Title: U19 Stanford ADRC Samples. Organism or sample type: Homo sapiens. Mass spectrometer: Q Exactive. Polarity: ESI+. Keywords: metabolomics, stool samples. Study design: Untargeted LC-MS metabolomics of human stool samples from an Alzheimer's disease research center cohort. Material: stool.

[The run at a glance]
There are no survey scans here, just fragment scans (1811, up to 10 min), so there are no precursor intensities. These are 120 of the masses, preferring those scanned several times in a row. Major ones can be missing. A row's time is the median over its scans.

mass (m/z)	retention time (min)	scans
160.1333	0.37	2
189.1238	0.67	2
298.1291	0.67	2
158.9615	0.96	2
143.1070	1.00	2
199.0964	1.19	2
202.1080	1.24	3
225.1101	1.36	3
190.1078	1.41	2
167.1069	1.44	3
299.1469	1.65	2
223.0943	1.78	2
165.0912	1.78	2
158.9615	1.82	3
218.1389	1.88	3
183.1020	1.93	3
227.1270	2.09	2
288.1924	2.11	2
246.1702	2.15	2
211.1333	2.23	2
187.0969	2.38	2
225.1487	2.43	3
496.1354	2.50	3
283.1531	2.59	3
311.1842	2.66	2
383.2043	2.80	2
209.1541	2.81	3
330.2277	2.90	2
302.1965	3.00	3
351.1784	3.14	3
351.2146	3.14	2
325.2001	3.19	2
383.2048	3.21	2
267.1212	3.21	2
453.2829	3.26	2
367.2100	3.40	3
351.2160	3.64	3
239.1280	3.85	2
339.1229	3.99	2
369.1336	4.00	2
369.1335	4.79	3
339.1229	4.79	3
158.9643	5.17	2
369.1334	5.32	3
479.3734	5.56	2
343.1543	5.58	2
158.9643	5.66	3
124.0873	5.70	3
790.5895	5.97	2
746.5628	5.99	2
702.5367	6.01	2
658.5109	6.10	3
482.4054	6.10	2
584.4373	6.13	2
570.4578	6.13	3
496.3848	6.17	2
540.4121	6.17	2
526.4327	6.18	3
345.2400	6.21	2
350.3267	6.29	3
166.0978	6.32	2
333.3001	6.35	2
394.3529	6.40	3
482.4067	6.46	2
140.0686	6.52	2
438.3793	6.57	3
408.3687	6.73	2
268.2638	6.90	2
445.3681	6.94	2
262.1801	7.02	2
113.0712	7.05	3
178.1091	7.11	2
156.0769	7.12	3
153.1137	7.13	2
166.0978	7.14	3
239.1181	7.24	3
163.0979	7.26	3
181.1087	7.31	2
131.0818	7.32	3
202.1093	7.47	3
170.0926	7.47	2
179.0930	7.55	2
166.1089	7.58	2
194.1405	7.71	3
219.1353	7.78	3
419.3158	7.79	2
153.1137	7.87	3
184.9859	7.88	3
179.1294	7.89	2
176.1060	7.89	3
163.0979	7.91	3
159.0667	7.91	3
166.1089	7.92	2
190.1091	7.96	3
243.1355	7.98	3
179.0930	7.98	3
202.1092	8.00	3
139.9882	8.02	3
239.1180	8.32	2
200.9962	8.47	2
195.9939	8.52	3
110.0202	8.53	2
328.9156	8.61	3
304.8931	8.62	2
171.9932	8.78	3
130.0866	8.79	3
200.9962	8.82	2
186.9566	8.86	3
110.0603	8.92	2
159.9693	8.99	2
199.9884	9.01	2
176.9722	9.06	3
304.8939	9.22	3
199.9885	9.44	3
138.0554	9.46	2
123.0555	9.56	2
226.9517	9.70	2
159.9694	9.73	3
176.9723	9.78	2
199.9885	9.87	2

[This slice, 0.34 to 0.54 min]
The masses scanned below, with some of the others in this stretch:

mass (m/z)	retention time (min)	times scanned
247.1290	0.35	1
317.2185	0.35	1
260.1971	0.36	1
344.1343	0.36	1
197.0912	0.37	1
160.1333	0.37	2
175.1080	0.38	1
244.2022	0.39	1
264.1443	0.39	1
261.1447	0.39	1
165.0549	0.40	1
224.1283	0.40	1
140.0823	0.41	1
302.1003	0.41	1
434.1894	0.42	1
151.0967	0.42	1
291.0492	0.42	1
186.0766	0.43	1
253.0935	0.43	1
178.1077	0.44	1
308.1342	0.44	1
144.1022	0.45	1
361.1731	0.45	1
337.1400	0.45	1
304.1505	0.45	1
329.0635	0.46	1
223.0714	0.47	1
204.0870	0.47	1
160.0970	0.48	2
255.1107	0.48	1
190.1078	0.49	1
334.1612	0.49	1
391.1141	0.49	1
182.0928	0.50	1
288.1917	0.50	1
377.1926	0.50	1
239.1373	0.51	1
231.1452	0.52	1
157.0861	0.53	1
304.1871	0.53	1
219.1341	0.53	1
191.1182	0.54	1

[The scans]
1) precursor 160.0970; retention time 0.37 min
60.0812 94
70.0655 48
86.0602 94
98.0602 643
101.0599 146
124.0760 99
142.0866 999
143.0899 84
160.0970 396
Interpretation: The ion is C7H14NO3+. Class: Pyrrolidines.
Peak assignments: 60.0812: C3H10N+ | 70.0655: C4H8N+ loss of C3H6O3 | 86.0602: C4H8NO+ loss of C3H6O2 | 98.0602: C5H8NO+ loss of C2H6O2 | 101.0599: C5H9O2+ loss of C2H5NO | 124.0760: C7H10NO+ loss of 2 H2O | 142.0866: C7H12NO2+ loss of H2O | 160.0970: precursor

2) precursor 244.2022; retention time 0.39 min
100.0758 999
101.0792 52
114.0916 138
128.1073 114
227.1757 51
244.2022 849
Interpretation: Likely formula C12H25N3O2 ([M+H]+, ion C12H26N3O2+). Class: Carboxylic acids and derivatives.
Possible structures for C12H25N3O2 [M+H]+ (probability): CCC(=O)NCCCCNCCCNC(C)=O (in silico): 0.17 | CCC(=O)NCCCNCCCCNC(C)=O (in silico): 0.04 | none of these: 0.79
Peak assignments: 100.0758: C5H10NO+ | 114.0916: C6H12NO+ | 128.1073: C7H14NO+ | 227.1757: C12H23N2O2+ loss of NH3 | 244.2022: precursor

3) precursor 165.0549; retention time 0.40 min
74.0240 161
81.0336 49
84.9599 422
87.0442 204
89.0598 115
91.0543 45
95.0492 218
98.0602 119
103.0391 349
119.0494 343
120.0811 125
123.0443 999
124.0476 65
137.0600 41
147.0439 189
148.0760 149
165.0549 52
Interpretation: Precursor loses H2O to 147.0439, C2H2O to 123.0443, CH2O2 to 119.0494. Low-mass fragments fit 123.0443 C7H7O2+, 95.0492 C6H7O+, 89.0598 C4H9O2+, 87.0442 C4H7O2+.

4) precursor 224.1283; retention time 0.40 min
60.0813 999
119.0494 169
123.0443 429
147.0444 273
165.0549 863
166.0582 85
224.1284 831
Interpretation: Likely tyrosine betaine, C[N+](C)(C)C(Cc1ccc(O)cc1)C(=O)O (C12H18NO3, [M]+). Class: Carboxylic acids and derivatives.
Possible structures for C12H18NO3 [M]+ (probability): tyrosine betaine, C[N+](C)(C)C(Cc1ccc(O)cc1)C(=O)O: 0.74 | none of these: 0.26
Peak assignments: 60.0813: C3H10N+ protonated trimethylamine | 119.0494: C8H7O+ | 123.0443: C7H7O2+ | 147.0444: C9H7O2+ | 165.0549: C9H9O3+ loss of C3H9N | 224.1284: precursor

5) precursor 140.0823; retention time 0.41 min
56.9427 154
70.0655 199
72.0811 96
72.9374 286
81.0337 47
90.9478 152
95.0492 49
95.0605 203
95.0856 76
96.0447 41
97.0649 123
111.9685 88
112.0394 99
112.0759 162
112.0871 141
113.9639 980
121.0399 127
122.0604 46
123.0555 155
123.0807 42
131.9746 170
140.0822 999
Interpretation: Tentative composition C6H10N3O+. This ion alone may not settle the call.

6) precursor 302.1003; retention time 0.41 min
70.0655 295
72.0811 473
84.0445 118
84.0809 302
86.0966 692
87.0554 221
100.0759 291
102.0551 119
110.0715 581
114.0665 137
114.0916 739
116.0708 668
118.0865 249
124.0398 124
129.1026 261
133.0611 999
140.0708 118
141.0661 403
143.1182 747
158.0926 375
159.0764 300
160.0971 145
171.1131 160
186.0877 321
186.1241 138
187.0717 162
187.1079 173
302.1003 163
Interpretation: Tentative composition C11H21KNO6+. This ion alone may not settle the call.

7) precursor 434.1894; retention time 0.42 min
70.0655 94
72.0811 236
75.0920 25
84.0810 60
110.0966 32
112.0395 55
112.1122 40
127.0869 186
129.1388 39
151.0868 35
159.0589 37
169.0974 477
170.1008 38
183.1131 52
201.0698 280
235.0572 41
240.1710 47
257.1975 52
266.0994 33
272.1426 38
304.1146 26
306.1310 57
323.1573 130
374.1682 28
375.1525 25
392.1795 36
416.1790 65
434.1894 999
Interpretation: Likely formula C17H31N5O4S2 ([M+H]+, ion C17H32N5O4S2+). Class: Carboxylic acids and derivatives.
Peak assignments: 70.0655: C4H8N+ | 72.0811: C4H10N+ | 75.0920: C3H11N2+ | 84.0810: C5H10N+ | 110.0966: C7H12N+ | 112.0395: C5H6NO2+ | 112.1122: C7H14N+ | 127.0869: C6H11N2O+ | 129.1388: C7H17N2+ | 151.0868: C8H11N2O+ | 159.0589: C6H11N2OS+ | 169.0974: C8H13N2O2+ | 183.1131: C9H15N2O2+ | 240.1710: C12H22N3O2+ | 257.1975: C12H25N4O2+ | 266.0994: C9H20N3O2S2+ | 272.1426: C12H22N3O2S+ | 304.1146: C12H22N3O2S2+ | 306.1310: C12H24N3O2S2+ | 323.1573: C12H27N4O2S2+ | 374.1682: C15H28N5O2S2+ loss of C2H4O2 | 375.1525: C15H27N4O3S2+ loss of C2H5NO | 392.1795: C15H30N5O3S2+ loss of C2H2O | 416.1790: C17H30N5O3S2+ loss of H2O | 434.1894: precursor

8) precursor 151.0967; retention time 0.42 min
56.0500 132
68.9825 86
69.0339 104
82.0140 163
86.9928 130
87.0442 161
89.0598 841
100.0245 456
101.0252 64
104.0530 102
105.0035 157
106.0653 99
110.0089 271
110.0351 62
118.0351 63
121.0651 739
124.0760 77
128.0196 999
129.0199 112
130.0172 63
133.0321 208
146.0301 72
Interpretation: The ion is C6H15O4+. Much of the strong signal is not assigned to this ion.

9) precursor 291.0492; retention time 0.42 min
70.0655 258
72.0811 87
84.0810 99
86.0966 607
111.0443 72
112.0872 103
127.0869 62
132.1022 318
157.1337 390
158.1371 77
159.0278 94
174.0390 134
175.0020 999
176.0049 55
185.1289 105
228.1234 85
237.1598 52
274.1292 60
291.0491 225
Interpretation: Tentatively Deoxyinosine, O=c1[nH]cnc2c1ncn2C1CC(O)C(CO)O1 or a related isomer (C10H12N4O4, [M+K]+). This ion alone may not settle the call.
Peak assignments: 70.0655: C4H8N+ | 72.0811: C4H10N+ | 84.0810: C5H10N+ | 111.0443: C6H7O2+ | 112.0872: C5H10N3+ | 127.0869: C6H11N2O+ | 174.0390: C4H6N4O4+• | 291.0491: precursor

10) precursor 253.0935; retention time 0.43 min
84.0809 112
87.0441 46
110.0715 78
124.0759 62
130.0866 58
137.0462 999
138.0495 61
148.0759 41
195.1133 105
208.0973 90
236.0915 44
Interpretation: Comes out with scan 9, and together they fit one molecule, C10H12N4O4, as [M+K]+ there and [M+H]+ here. [M+H]+ of C10H12N4O4; probably Deoxyinosine, O=c1[nH]cnc2c1ncn2C1CC(O)C(CO)O1 or a near isomer.
Possible structures for C10H12N4O4 [M+H]+ (probability): Deoxyinosine, O=c1[nH]cnc2c1ncn2C1CC(O)C(CO)O1: 0.36 | none of these: 0.64
Peak assignments: 84.0809: C5H10N+ | 87.0441: C4H7O2+ | 110.0715: C5H8N3+ | 124.0759: C7H10NO+ | 137.0462: C5H5N4O+ | 148.0759: C9H10NO+

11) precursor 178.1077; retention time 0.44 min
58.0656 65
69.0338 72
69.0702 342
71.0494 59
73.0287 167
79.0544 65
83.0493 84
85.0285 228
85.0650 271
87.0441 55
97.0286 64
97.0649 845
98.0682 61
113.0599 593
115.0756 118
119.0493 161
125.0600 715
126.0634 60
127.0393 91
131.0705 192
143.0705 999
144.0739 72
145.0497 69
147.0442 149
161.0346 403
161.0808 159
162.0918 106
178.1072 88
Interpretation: Likely formula C7H12O4 ([M+NH4]+, ion C7H16NO4+).
Peak assignments: 69.0338: C4H5O+ | 69.0702: C5H9+ | 71.0494: C4H7O+ | 73.0287: C3H5O2+ | 79.0544: C6H7+ | 83.0493: C5H7O+ | 85.0285: C4H5O2+ | 85.0650: C5H9O+ loss of C2H7NO3 | 87.0441: C4H7O2+ loss of C3H9NO2 | 97.0286: C5H5O2+ | 97.0649: C6H9O+ | 113.0599: C6H9O2+ | 115.0756: C6H11O2+ loss of CH5NO2 | 125.0600: C7H9O2+ loss of 2 H2O + NH3 | 131.0705: C6H11O3+ loss of CH5NO | 143.0705: C7H11O3+ loss of H2O + NH3 | 161.0808: C7H13O4+ loss of NH3 | 178.1072: precursor

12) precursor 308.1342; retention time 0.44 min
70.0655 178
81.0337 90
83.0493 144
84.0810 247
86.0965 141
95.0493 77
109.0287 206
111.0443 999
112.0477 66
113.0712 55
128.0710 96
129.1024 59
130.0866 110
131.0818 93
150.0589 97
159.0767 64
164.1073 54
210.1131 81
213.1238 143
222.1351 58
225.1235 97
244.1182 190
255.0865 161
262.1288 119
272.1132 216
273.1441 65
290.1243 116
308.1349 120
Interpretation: The ion is C12H22NO8+.
Peak assignments: 81.0337: C5H5O+ | 83.0493: C5H7O+ | 95.0493: C6H7O+ | 109.0287: C6H5O2+ | 111.0443: C6H7O2+ | 164.1073: C10H14NO+ | 210.1131: C11H16NO3+ | 244.1182: C11H18NO5+ loss of CH2O2 + H2O | 255.0865: C12H15O6+ loss of 2 H2O + NH3 | 262.1288: C11H20NO6+ loss of CH2O2 | 272.1132: C12H18NO6+ loss of 2 H2O | 290.1243: C12H20NO7+ loss of H2O | 308.1349: precursor

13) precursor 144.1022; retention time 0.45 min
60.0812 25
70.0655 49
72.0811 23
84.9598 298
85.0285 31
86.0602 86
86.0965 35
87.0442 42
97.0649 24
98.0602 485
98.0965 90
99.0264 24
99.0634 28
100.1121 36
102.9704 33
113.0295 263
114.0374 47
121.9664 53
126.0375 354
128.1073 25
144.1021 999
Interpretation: The ion is C7H14NO2+.

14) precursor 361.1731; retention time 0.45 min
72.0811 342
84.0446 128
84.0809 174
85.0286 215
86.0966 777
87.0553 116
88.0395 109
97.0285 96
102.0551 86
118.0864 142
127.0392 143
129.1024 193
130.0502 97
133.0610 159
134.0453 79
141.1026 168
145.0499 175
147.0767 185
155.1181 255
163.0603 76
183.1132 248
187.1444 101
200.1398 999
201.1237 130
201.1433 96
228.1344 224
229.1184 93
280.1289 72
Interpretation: Likely formula C14H24N4O7 ([M+H]+, ion C14H25N4O7+).
Peak assignments: 72.0811: C4H10N+ | 84.0446: C4H6NO+ | 84.0809: C5H10N+ | 85.0286: C4H5O2+ | 86.0966: C5H12N+ | 87.0553: C3H7N2O+ | 88.0395: C3H6NO2+ | 97.0285: C5H5O2+ | 102.0551: C4H8NO2+ | 118.0864: C5H12NO2+ | 127.0392: C6H7O3+ | 129.1024: C6H13N2O+ | 130.0502: C5H8NO3+ | 133.0610: C4H9N2O3+ | 134.0453: C4H8NO4+ | 141.1026: C7H13N2O+ | 145.0499: C6H9O4+ | 147.0767: C5H11N2O3+ | 155.1181: C8H15N2O+ | 163.0603: C6H11O5+ | 183.1132: C9H15N2O2+ | 187.1444: C9H19N2O2+ | 200.1398: C9H18N3O2+ | 201.1237: C9H17N2O3+ | 228.1344: C10H18N3O3+ | 229.1184: C10H17N2O4+ | 280.1289: C13H18N3O4+

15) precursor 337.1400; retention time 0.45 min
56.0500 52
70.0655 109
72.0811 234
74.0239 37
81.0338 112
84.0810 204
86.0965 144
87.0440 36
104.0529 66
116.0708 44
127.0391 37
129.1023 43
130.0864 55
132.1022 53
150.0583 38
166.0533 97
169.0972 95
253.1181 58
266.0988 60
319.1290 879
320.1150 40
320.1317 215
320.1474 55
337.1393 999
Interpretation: Likely formula C16H20N2O6 ([M+H]+, ion C16H21N2O6+).
Peak assignments: 56.0500: C3H6N+ | 70.0655: C4H8N+ | 72.0811: C4H10N+ | 74.0239: C2H4NO2+ | 81.0338: C5H5O+ | 84.0810: C5H10N+ | 86.0965: C5H12N+ | 87.0440: C4H7O2+ | 116.0708: C5H10NO2+ | 127.0391: C6H7O3+ | 129.1023: C6H13N2O+ | 130.0864: C6H12NO2+ | 132.1022: C6H14NO2+ | 166.0533: C11H6N2+• | 169.0972: C8H13N2O2+ | 253.1181: C12H17N2O4+ loss of C4H4O2 | 319.1290: C16H19N2O5+ loss of H2O | 337.1393: precursor

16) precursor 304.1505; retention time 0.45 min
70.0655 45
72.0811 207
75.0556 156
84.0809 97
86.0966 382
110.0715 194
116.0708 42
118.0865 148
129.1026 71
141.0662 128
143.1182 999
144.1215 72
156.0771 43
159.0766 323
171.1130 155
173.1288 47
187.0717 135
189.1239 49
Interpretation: Likely formula C12H21N3O6 ([M+H]+, ion C12H22N3O6+).
Possible structures for C12H21N3O6 [M+H]+ (probability): Gly-Ile-Asp, CCC(C)C(NC(=O)CN)C(=O)NC(CC(=O)O)C(=O)O: 0.09 | Gly-Leu-Asp, CC(C)CC(NC(=O)CN)C(=O)NC(CC(=O)O)C(=O)O: 0.04 | none of these: 0.87
Peak assignments: 70.0655: C4H8N+ | 72.0811: C4H10N+ | 75.0556: C2H7N2O+ | 84.0809: C5H10N+ | 86.0966: C5H12N+ | 110.0715: C5H8N3+ | 116.0708: C5H10NO2+ | 118.0865: C5H12NO2+ | 129.1026: C6H13N2O+ | 141.0662: C6H9N2O2+ | 143.1182: C7H15N2O+ | 156.0771: C6H10N3O2+ | 159.0766: C6H11N2O3+ | 171.1130: C8H15N2O2+ | 173.1288: C8H17N2O2+ | 187.0717: C7H11N2O4+ | 189.1239: C8H17N2O3+

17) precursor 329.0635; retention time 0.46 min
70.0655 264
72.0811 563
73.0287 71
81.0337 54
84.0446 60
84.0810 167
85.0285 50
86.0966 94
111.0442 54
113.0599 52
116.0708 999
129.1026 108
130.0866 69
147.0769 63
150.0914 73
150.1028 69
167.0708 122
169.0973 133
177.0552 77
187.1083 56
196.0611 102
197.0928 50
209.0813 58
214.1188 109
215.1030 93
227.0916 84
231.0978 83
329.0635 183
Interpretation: Low-mass fragments fit 169.0973 C8H13N2O2+, 167.0708 C9H11O3+, 150.1028 C8H12N3+, 150.0914 C9H12NO+, 147.0769 C5H11N2O3+, 130.0866 C6H12NO2+, 129.1026 C6H13N2O+, 116.0708 C5H10NO2+, 113.0599 C6H9O2+, 111.0442 C6H7O2+, 86.0966 C5H12N+, 85.0285 C4H5O2+, 84.0810 C5H10N+, 84.0446 C4H6NO+, 81.0337 C5H5O+, 73.0287 C3H5O2+, 72.0811 C4H10N+, 70.0655 C4H8N+. Possible markers: 84.0810 (lysine or pipecolate immonium), 70.0655 (proline immonium).

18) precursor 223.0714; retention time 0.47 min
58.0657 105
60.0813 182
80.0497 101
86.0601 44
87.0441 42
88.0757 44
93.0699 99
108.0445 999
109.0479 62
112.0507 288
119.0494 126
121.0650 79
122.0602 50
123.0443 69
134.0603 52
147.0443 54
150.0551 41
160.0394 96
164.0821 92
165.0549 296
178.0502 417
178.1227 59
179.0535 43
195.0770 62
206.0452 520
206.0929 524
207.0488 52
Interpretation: Likely formula C10H10N2O4 ([M+H]+, ion C10H11N2O4+).
Peak assignments: 80.0497: C5H6N+ | 86.0601: C4H8NO+ | 87.0441: C4H7O2+ | 93.0699: C7H9+ | 108.0445: C6H6NO+ | 119.0494: C8H7O+ | 121.0650: C8H9O+ | 122.0602: C7H8NO+ | 123.0443: C7H7O2+ | 134.0603: C8H8NO+ loss of C2H3NO3 | 147.0443: C9H7O2+ loss of CH4N2O2 | 150.0551: C8H8NO2+ loss of C2H3NO2 | 160.0394: C9H6NO2+ loss of CH5NO2 | 165.0549: C9H9O3+ loss of CH2N2O | 178.0502: C9H8NO3+ loss of CH3NO | 195.0770: C9H11N2O3+ loss of CO | 206.0452: C10H8NO4+ loss of NH3

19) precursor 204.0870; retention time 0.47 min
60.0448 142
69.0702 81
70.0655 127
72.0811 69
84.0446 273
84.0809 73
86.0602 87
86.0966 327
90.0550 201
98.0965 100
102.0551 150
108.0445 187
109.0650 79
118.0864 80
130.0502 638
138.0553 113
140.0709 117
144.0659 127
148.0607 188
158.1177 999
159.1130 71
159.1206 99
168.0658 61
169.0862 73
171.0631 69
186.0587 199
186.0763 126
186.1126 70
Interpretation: The ion is C8H14NO5+. Class: Carboxylic acids and derivatives.
Peak assignments: 60.0448: C2H6NO+ | 69.0702: C5H9+ | 70.0655: C4H8N+ | 72.0811: C4H10N+ | 84.0446: C4H6NO+ | 84.0809: C5H10N+ | 86.0602: C4H8NO+ | 86.0966: C5H12N+ | 90.0550: C3H8NO2+ | 98.0965: C6H12N+ | 102.0551: C4H8NO2+ | 108.0445: C6H6NO+ | 109.0650: C7H9O+ loss of CH5NO4 | 118.0864: C5H12NO2+ loss of C3H2O3 | 130.0502: C5H8NO3+ loss of C3H6O2 | 138.0553: C7H8NO2+ | 140.0709: C7H10NO2+ loss of CH2O2 + H2O | 144.0659: C6H10NO3+ loss of C2H4O2 | 148.0607: C5H10NO4+ loss of C3H4O | 168.0658: C8H10NO3+ loss of 2 H2O | 186.0763: C8H12NO4+ loss of H2O

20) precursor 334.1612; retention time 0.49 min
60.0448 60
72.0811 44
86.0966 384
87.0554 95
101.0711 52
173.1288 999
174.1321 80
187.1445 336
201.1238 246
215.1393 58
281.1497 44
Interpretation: Likely formula C13H23N3O7 ([M+H]+, ion C13H24N3O7+). Class: Polypeptides.
Possible structures for C13H23N3O7 [M+H]+ (probability): Ser-Leu-Asp, CC(C)CC(NC(=O)C(N)CO)C(=O)NC(CC(=O)O)C(=O)O: 0.11 | Ser-Ile-Asp, CCC(C)C(NC(=O)C(N)CO)C(=O)NC(CC(=O)O)C(=O)O: 0.03 | none of these: 0.86
Peak assignments: 60.0448: C2H6NO+ | 72.0811: C4H10N+ | 86.0966: C5H12N+ | 87.0554: C3H7N2O+ | 101.0711: C4H9N2O+ | 173.1288: C8H17N2O2+ | 187.1445: C9H19N2O2+ | 201.1238: C9H17N2O3+ | 215.1393: C10H19N2O3+

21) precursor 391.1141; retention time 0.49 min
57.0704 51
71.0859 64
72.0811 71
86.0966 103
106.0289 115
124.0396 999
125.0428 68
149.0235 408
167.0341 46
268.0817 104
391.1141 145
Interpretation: Tentatively O=C(OC1C(O)C(O)C(OC(=O)c2cccnc2)C(O)C1O)c1cccnc1 or a related isomer (C18H18N2O8, [M+H]+).
Possible structures for C18H18N2O8 [M+H]+ (probability): O=C(OC1C(O)C(O)C(OC(=O)c2cccnc2)C(O)C1O)c1cccnc1: 0.13 | O=C(OCC1OC(OC(=O)c2cccnc2)C(O)C(O)C1O)c1cccnc1 (in silico): 0.04 | none of these: 0.83
Peak assignments: 57.0704: C4H9+ | 71.0859: C5H11+ | 72.0811: C4H10N+ | 86.0966: C5H12N+ | 106.0289: C6H4NO+ | 124.0396: C6H6NO2+ | 149.0235: C8H5O3+ | 167.0341: C8H7O4+ | 268.0817: C12H14NO6+ | 391.1141: precursor

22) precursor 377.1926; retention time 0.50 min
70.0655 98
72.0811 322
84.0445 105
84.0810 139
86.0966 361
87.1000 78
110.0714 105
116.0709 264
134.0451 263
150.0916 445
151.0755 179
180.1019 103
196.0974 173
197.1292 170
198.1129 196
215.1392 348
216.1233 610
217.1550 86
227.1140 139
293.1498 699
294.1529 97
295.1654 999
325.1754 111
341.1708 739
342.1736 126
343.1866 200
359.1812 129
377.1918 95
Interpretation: Likely formula C16H28N2O8 ([M+H]+, ion C16H29N2O8+). Class: Carboxylic acids and derivatives.
Peak assignments: 70.0655: C4H8N+ | 72.0811: C4H10N+ | 84.0445: C4H6NO+ | 84.0810: C5H10N+ | 86.0966: C5H12N+ | 116.0709: C5H10NO2+ | 134.0451: C4H8NO4+ | 150.0916: C9H12NO+ | 151.0755: C9H11O2+ | 180.1019: C10H14NO2+ | 196.0974: C10H14NO3+ | 197.1292: C10H17N2O2+ | 198.1129: C10H16NO3+ | 215.1392: C10H19N2O3+ | 216.1233: C10H18NO4+ | 217.1550: C10H21N2O3+ | 293.1498: C15H21N2O4+ | 295.1654: C15H23N2O4+ | 341.1708: C16H25N2O6+ loss of 2 H2O | 359.1812: C16H27N2O7+ loss of H2O | 377.1918: precursor

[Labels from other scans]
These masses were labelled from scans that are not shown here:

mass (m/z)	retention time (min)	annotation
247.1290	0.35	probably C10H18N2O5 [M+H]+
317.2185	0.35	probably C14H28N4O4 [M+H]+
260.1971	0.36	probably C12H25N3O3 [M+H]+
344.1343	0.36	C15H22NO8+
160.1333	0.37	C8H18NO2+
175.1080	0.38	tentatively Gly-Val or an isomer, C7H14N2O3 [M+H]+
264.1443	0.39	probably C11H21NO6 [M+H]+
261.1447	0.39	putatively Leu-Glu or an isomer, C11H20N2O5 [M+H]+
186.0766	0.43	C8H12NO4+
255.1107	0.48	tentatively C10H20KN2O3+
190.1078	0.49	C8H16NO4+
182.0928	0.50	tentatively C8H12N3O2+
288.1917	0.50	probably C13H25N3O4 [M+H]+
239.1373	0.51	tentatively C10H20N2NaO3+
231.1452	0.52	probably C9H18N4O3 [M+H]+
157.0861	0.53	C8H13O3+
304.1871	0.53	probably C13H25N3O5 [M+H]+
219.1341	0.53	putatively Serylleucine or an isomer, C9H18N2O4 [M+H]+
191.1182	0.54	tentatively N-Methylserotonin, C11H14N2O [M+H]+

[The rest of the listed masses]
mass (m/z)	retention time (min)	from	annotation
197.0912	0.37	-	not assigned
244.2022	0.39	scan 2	probably C12H25N3O2 [M+H]+
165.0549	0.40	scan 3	not assigned
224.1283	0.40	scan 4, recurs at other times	likely tyrosine betaine, C12H18NO3 [M]+ (perhaps background, or a peak's tail)
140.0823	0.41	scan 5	tentatively C6H10N3O+
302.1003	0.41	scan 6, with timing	probably [M+K]+ of the molecule that gives 264.1443 (C11H21NO6)
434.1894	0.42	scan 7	probably C17H31N5O4S2 [M+H]+
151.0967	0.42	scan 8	probably C6H15O4+ (the spectrum may be mixed)
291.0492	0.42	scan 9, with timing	probably [M+K]+ of the molecule that gives 253.0935 (likely Deoxyinosine or an isomer)
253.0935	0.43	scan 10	likely Deoxyinosine or an isomer, C10H12N4O4 [M+H]+
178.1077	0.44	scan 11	probably C7H12O4 [M+NH4]+
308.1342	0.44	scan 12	C12H22NO8+
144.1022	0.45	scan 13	probably C7H14NO2+
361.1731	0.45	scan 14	probably C14H24N4O7 [M+H]+
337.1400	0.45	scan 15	probably C16H20N2O6 [M+H]+
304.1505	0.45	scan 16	probably C12H21N3O6 [M+H]+
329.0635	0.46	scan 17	not assigned
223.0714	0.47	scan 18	probably C10H10N2O4 [M+H]+
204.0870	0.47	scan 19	C8H14NO5+
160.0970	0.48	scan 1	C7H14NO3+
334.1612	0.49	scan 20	probably C13H23N3O7 [M+H]+
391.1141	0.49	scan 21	tentatively O=C(OC1C(O)C(O)C(OC(=O)c2cccnc2)C(O)C1O)c1cccnc1 or an isomer, C18H18N2O8 [M+H]+
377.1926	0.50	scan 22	probably C16H28N2O8 [M+H]+

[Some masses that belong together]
- At 0.39 min, 2 masses probably come from one molecule, C11H21NO6: 264.1443 [M+H]+ and 302.1003 [M+K]+.
- At 0.43 min, 2 masses probably come from one molecule, likely Deoxyinosine or an isomer (C10H12N4O4): 253.0935 [M+H]+ and 291.0492 [M+K]+.